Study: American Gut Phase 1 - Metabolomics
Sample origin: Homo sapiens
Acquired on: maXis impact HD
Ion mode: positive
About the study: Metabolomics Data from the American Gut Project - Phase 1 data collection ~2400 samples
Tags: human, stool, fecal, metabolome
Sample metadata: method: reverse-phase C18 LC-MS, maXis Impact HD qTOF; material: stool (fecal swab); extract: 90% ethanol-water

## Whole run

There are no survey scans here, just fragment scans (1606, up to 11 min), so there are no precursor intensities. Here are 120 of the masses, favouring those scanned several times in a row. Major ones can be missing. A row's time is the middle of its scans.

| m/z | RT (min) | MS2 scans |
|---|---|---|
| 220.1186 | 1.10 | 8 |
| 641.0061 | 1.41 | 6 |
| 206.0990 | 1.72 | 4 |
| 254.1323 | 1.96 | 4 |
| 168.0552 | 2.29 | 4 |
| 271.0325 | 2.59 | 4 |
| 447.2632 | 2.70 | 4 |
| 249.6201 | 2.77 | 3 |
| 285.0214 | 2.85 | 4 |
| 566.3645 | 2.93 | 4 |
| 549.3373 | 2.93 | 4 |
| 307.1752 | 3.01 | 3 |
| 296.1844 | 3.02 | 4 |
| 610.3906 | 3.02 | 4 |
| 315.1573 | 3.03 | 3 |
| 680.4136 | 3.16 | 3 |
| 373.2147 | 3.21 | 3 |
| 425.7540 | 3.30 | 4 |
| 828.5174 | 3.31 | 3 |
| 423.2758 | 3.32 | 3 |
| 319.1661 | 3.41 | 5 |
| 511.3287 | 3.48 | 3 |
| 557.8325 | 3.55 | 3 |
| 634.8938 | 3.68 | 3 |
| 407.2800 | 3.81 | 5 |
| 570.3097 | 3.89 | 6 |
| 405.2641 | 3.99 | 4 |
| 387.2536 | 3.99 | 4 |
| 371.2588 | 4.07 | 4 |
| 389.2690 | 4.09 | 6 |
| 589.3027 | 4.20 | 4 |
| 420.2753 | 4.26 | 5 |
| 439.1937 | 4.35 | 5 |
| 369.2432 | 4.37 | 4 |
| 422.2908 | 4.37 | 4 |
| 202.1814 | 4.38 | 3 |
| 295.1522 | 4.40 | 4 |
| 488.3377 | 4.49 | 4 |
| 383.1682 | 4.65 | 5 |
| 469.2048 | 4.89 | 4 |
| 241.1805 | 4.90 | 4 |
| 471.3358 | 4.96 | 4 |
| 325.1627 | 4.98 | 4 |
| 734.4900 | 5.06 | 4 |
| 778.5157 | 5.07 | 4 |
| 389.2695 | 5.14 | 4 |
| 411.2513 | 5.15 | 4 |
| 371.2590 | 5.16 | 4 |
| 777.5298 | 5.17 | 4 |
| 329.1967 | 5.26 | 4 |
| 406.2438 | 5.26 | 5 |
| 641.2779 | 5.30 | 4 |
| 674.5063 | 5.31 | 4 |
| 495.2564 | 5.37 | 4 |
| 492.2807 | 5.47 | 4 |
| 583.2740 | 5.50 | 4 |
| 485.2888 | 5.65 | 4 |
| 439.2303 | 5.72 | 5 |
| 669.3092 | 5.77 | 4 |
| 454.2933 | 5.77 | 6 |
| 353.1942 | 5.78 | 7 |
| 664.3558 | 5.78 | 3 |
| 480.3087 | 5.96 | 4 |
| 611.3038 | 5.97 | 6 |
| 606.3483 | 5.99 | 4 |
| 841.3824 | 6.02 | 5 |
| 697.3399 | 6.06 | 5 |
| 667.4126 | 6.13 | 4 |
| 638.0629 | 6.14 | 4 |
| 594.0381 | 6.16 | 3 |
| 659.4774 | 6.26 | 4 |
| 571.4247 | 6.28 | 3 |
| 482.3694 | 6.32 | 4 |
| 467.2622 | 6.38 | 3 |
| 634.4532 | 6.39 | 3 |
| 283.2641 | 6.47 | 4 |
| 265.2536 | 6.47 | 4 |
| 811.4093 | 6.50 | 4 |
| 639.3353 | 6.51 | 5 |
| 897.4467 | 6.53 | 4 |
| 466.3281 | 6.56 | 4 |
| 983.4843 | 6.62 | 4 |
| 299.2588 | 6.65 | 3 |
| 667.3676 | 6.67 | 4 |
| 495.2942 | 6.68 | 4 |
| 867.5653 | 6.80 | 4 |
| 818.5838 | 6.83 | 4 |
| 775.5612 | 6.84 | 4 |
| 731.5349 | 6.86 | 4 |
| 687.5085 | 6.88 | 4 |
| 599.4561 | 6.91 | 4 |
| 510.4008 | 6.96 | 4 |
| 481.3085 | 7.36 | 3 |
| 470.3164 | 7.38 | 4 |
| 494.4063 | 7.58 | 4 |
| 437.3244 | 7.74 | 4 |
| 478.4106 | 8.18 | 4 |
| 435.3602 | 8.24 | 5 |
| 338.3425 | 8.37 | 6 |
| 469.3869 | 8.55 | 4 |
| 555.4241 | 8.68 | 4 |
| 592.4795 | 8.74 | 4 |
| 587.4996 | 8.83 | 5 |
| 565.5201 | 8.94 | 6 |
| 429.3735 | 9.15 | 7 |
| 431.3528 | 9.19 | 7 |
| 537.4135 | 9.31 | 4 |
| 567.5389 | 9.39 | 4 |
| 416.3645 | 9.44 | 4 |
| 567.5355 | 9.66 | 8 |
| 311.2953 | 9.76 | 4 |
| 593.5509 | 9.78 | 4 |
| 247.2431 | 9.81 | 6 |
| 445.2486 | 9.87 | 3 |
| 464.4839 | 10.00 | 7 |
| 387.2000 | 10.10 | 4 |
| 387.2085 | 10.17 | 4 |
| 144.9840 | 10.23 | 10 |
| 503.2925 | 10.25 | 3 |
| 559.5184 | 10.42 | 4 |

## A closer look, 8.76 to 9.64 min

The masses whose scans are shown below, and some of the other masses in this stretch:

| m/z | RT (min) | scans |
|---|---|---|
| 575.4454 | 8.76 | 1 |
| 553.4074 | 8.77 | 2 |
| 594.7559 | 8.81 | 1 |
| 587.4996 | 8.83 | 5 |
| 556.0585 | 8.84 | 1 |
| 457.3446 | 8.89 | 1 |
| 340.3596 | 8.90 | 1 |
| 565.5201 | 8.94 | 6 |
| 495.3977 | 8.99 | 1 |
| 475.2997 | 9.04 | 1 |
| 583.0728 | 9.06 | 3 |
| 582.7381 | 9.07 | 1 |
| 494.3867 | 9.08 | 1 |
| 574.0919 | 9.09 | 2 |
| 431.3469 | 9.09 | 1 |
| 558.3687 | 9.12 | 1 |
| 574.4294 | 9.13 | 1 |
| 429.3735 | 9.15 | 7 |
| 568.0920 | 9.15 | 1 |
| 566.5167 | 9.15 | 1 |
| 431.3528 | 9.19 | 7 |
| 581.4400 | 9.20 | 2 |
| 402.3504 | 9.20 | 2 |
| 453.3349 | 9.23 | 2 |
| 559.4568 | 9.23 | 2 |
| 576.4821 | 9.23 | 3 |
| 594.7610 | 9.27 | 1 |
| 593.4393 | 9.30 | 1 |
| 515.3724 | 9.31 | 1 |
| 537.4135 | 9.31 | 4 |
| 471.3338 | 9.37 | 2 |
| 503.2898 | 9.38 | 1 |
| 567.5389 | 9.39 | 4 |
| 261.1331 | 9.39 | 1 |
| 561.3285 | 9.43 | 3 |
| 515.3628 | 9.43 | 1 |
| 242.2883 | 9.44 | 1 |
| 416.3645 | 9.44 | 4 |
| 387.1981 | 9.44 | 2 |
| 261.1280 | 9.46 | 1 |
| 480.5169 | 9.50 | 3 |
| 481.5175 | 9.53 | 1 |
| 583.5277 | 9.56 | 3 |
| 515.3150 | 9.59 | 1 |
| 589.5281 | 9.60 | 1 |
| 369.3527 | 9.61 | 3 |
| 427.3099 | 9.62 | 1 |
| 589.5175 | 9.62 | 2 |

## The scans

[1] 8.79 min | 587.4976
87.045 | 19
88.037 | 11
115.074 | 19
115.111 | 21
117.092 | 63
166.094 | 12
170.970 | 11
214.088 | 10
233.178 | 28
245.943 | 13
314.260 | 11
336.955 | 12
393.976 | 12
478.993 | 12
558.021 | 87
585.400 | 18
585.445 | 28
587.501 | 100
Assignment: No confident formula. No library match.

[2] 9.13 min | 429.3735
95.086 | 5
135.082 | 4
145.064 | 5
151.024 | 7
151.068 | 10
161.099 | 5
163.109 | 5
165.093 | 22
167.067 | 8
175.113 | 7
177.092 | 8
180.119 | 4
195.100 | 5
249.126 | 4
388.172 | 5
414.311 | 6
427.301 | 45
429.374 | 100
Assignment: The ion is C29H49O2+. A better scan would help confirm this.

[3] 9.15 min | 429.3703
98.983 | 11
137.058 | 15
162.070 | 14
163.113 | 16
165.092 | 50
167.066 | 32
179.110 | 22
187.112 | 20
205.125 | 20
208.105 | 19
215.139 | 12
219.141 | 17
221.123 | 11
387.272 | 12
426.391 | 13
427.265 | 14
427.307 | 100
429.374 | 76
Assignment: The ion is C29H49O2+. A better scan would help confirm this. Some main peaks are unassigned, so the spectrum may be mixed.

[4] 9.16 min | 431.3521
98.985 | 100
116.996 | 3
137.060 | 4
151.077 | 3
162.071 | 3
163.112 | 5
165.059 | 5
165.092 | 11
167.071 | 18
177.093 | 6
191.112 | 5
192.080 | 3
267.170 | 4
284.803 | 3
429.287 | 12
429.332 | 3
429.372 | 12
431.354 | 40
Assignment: Ion formula probably C28H47O3+. A better scan would help confirm this. Some main peaks are unassigned, so the spectrum may be mixed.

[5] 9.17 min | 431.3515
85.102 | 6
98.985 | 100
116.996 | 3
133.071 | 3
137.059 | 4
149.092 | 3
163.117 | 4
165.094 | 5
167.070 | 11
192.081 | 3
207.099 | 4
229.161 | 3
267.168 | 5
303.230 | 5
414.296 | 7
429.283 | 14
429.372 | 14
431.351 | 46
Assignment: Ion formula probably C28H47O3+. A better scan would help confirm this. Some main peaks are unassigned, so the spectrum may be mixed.

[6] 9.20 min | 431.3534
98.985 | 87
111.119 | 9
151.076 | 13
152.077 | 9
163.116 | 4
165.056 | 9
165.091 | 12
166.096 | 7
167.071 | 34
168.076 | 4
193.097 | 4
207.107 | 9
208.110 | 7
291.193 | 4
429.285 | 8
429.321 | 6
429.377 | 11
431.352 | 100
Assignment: Ion formula probably C28H47O3+. A better scan would help confirm this.

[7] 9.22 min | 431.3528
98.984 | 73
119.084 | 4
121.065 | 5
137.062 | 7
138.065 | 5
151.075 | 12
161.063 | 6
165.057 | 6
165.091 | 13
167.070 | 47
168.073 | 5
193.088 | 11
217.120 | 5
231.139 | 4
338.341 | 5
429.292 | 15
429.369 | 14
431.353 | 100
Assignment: Ion formula probably C28H47O3+. A better scan would help confirm this.

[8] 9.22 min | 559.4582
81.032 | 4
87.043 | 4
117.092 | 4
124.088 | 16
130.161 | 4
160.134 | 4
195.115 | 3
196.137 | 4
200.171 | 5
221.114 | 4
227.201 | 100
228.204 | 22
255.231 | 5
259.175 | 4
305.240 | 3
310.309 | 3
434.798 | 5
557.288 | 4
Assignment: Ion C32H63O7+, likely [M+H]+ of C32H62O7; structure open. A better scan would help confirm this. (p = 0.84).
Peak formulas, by exact mass: 255.231 C16H31O2+; 227.201 C14H27O2+; 87.043 C4H7O2+
Candidates, with the chance of each: CCCCCCCCCCCC(=O)OCCOCCOCCOCCOC(=O)CCCCCCCCCCC as [M+H]+ 0.45; CCCCCCCCCCCC(=O)OCCOCCOCCOCCOCCOCCOCCCCCCCC as [M+H-H2O]+ 0.07; other 0.48

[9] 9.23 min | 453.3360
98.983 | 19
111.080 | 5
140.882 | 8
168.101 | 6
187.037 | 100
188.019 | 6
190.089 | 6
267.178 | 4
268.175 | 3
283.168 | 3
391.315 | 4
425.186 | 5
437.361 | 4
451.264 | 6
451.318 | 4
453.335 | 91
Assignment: The ion is C30H45O3+. A better scan would help confirm this. (p = 0.90).
Peak formulas, by exact mass: 453.335 C30H45O3+ (precursor); 187.037 C11H7O3+; 111.080 C7H11O+

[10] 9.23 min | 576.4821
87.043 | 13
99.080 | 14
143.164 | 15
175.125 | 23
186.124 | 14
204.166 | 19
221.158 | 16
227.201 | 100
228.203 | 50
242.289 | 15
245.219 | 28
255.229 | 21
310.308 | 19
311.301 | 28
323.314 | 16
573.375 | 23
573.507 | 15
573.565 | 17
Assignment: Elutes with scan 8, and together they fit one molecule, C32H62O7, as [M+H]+ there and [M+NH4]+ here. So this ion is probably C32H66NO7+.

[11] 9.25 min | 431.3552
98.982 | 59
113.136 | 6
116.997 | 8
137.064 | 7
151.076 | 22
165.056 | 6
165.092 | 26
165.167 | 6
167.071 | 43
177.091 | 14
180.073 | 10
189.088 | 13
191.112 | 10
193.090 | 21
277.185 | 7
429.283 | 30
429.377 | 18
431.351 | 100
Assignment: No confident formula. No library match.

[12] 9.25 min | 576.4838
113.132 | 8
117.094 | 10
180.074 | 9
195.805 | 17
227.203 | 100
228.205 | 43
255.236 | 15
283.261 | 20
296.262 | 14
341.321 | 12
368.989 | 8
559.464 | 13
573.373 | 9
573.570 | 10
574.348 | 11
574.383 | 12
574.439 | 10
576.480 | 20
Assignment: Comes out with scan 8, and the two masses fit one molecule, C32H62O7, as [M+H]+ there and [M+NH4]+ here. The ion is then C32H66NO7+.

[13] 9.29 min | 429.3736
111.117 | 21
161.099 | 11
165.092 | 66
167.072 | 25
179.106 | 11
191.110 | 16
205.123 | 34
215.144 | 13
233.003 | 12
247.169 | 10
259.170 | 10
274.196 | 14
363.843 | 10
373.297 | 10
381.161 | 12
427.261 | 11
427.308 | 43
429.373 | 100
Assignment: The ion is C29H49O2+. A better scan would help confirm this.

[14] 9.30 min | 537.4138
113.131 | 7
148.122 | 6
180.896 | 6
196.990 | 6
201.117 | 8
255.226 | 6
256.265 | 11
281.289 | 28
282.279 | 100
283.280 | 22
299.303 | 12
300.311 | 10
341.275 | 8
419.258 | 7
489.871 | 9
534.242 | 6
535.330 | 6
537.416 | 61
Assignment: Fragments with one fitting formula: 113.131 C8H17+. No confident formula. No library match.

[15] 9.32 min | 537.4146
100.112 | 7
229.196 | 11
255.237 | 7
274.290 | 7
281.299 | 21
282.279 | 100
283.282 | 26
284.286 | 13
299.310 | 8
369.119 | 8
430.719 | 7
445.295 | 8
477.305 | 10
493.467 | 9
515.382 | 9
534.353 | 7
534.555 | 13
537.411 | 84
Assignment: Ion formula probably C30H58NaO6+. Another ion of the same compound would help confirm this.

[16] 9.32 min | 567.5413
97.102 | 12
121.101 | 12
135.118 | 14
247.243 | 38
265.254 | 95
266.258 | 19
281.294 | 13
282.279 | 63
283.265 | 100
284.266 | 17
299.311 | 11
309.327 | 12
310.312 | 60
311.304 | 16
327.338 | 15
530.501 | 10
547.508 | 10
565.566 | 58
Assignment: Fragments with one fitting formula: 121.101 C9H13+. No confident formula. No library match.

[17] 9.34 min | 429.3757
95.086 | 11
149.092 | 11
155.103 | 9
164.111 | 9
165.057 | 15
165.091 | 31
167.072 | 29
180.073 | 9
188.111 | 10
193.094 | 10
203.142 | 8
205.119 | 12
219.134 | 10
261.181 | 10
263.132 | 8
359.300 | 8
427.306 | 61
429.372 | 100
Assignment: Fragments with one fitting formula: 95.086 C7H11+. No confident formula. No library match.

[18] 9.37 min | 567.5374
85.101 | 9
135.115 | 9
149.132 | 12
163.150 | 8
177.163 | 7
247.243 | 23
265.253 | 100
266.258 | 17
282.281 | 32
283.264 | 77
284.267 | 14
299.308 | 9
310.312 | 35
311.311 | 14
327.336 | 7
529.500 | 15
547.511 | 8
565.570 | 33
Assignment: Fragments with one fitting formula: 149.132 C11H17+, 85.101 C6H13+. No confident formula. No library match.

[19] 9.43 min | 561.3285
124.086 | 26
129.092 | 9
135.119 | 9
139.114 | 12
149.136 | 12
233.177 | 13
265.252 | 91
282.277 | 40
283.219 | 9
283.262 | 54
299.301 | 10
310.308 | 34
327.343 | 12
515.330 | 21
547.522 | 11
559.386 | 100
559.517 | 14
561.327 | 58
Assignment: Fragments with one fitting formula: 124.086 C6H10N3+. No confident formula. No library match.

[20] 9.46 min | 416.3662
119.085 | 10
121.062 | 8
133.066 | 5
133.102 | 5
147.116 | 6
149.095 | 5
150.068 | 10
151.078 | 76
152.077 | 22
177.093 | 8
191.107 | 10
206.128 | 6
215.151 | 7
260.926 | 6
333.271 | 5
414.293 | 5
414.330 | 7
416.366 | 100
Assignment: Fragments with one fitting formula: 147.116 C11H15+, 119.085 C9H11+. No confident formula. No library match.

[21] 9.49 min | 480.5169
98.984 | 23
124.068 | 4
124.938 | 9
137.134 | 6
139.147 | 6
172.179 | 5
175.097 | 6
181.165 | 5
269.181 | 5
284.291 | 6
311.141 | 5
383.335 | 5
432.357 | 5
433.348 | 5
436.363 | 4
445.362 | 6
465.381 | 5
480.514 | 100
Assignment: Ion formula probably C32H66NO+. A better scan would help confirm this.

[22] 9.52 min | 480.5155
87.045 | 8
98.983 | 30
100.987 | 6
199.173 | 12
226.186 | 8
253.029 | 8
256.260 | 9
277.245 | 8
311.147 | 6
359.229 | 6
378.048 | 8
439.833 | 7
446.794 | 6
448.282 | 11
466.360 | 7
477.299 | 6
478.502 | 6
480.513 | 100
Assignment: Ion formula probably C32H66NO+. A better scan would help confirm this.

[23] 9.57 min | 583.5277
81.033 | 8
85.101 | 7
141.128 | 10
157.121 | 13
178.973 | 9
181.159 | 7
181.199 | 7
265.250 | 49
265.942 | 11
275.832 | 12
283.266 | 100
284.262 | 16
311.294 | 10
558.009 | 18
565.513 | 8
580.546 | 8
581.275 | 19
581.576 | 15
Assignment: Ion C36H71O5+, likely [M+H]+ of C36H70O5; structure open. Some main peaks are unassigned, so the spectrum may be mixed.

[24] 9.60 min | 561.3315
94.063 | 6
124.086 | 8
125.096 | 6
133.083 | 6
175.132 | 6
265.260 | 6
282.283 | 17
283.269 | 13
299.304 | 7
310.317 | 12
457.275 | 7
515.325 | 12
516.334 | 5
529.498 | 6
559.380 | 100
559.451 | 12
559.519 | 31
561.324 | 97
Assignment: Losses from the precursor: CH2O2 to 515.325. Fragments with one fitting formula: 124.086 C6H10N3+. No confident formula. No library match.

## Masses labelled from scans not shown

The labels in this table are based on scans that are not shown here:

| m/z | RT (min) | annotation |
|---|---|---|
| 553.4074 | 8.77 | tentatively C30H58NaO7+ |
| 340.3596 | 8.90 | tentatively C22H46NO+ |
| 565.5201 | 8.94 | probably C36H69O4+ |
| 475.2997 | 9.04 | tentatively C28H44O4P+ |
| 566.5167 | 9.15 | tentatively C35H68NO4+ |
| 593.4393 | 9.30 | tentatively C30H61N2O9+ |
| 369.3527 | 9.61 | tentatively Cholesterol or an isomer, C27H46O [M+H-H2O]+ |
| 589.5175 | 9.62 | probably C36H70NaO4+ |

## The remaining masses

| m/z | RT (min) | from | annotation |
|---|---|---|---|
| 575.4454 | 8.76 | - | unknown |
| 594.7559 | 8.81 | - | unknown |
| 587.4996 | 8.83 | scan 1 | unknown |
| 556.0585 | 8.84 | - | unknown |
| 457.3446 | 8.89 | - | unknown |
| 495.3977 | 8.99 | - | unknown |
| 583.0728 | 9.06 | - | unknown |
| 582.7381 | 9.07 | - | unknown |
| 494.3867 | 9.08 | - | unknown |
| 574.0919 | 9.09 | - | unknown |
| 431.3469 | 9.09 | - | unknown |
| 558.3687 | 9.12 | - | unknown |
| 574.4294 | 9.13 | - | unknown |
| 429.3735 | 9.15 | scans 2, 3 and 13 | probably C29H49O2+ |
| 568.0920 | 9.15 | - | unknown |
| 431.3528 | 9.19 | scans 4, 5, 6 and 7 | tentatively C28H47O3+ (the spectrum may be mixed) |
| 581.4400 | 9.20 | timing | probably [M+Na]+ of the molecule that gives 559.4568 (C32H62O7) |
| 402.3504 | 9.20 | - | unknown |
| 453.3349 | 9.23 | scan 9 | probably C30H45O3+ |
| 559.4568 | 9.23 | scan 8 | probably C32H62O7 [M+H]+ |
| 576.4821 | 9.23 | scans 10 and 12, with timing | probably [M+NH4]+ of the molecule that gives 559.4568 (C32H62O7) |
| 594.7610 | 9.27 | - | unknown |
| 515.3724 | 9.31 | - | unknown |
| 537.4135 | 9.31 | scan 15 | tentatively C30H58NaO6+ |
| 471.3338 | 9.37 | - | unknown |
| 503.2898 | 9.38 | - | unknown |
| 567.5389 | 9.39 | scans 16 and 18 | unknown |
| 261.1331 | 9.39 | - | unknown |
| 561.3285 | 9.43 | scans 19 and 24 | unknown |
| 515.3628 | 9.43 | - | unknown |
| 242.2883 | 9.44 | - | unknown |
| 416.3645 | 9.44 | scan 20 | unknown |
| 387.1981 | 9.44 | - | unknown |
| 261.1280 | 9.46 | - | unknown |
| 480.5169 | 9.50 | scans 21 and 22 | tentatively C32H66NO+ |
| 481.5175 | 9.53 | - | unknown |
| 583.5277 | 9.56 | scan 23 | probably C36H70O5 [M+H]+ (the spectrum may be mixed) |
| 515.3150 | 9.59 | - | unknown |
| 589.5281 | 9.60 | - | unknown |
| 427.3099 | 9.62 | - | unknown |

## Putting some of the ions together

- At 9.23 min, 3 masses probably come from one molecule, C32H62O7: 559.4568 [M+H]+, 581.4400 [M+Na]+ and 576.4821 [M+NH4]+.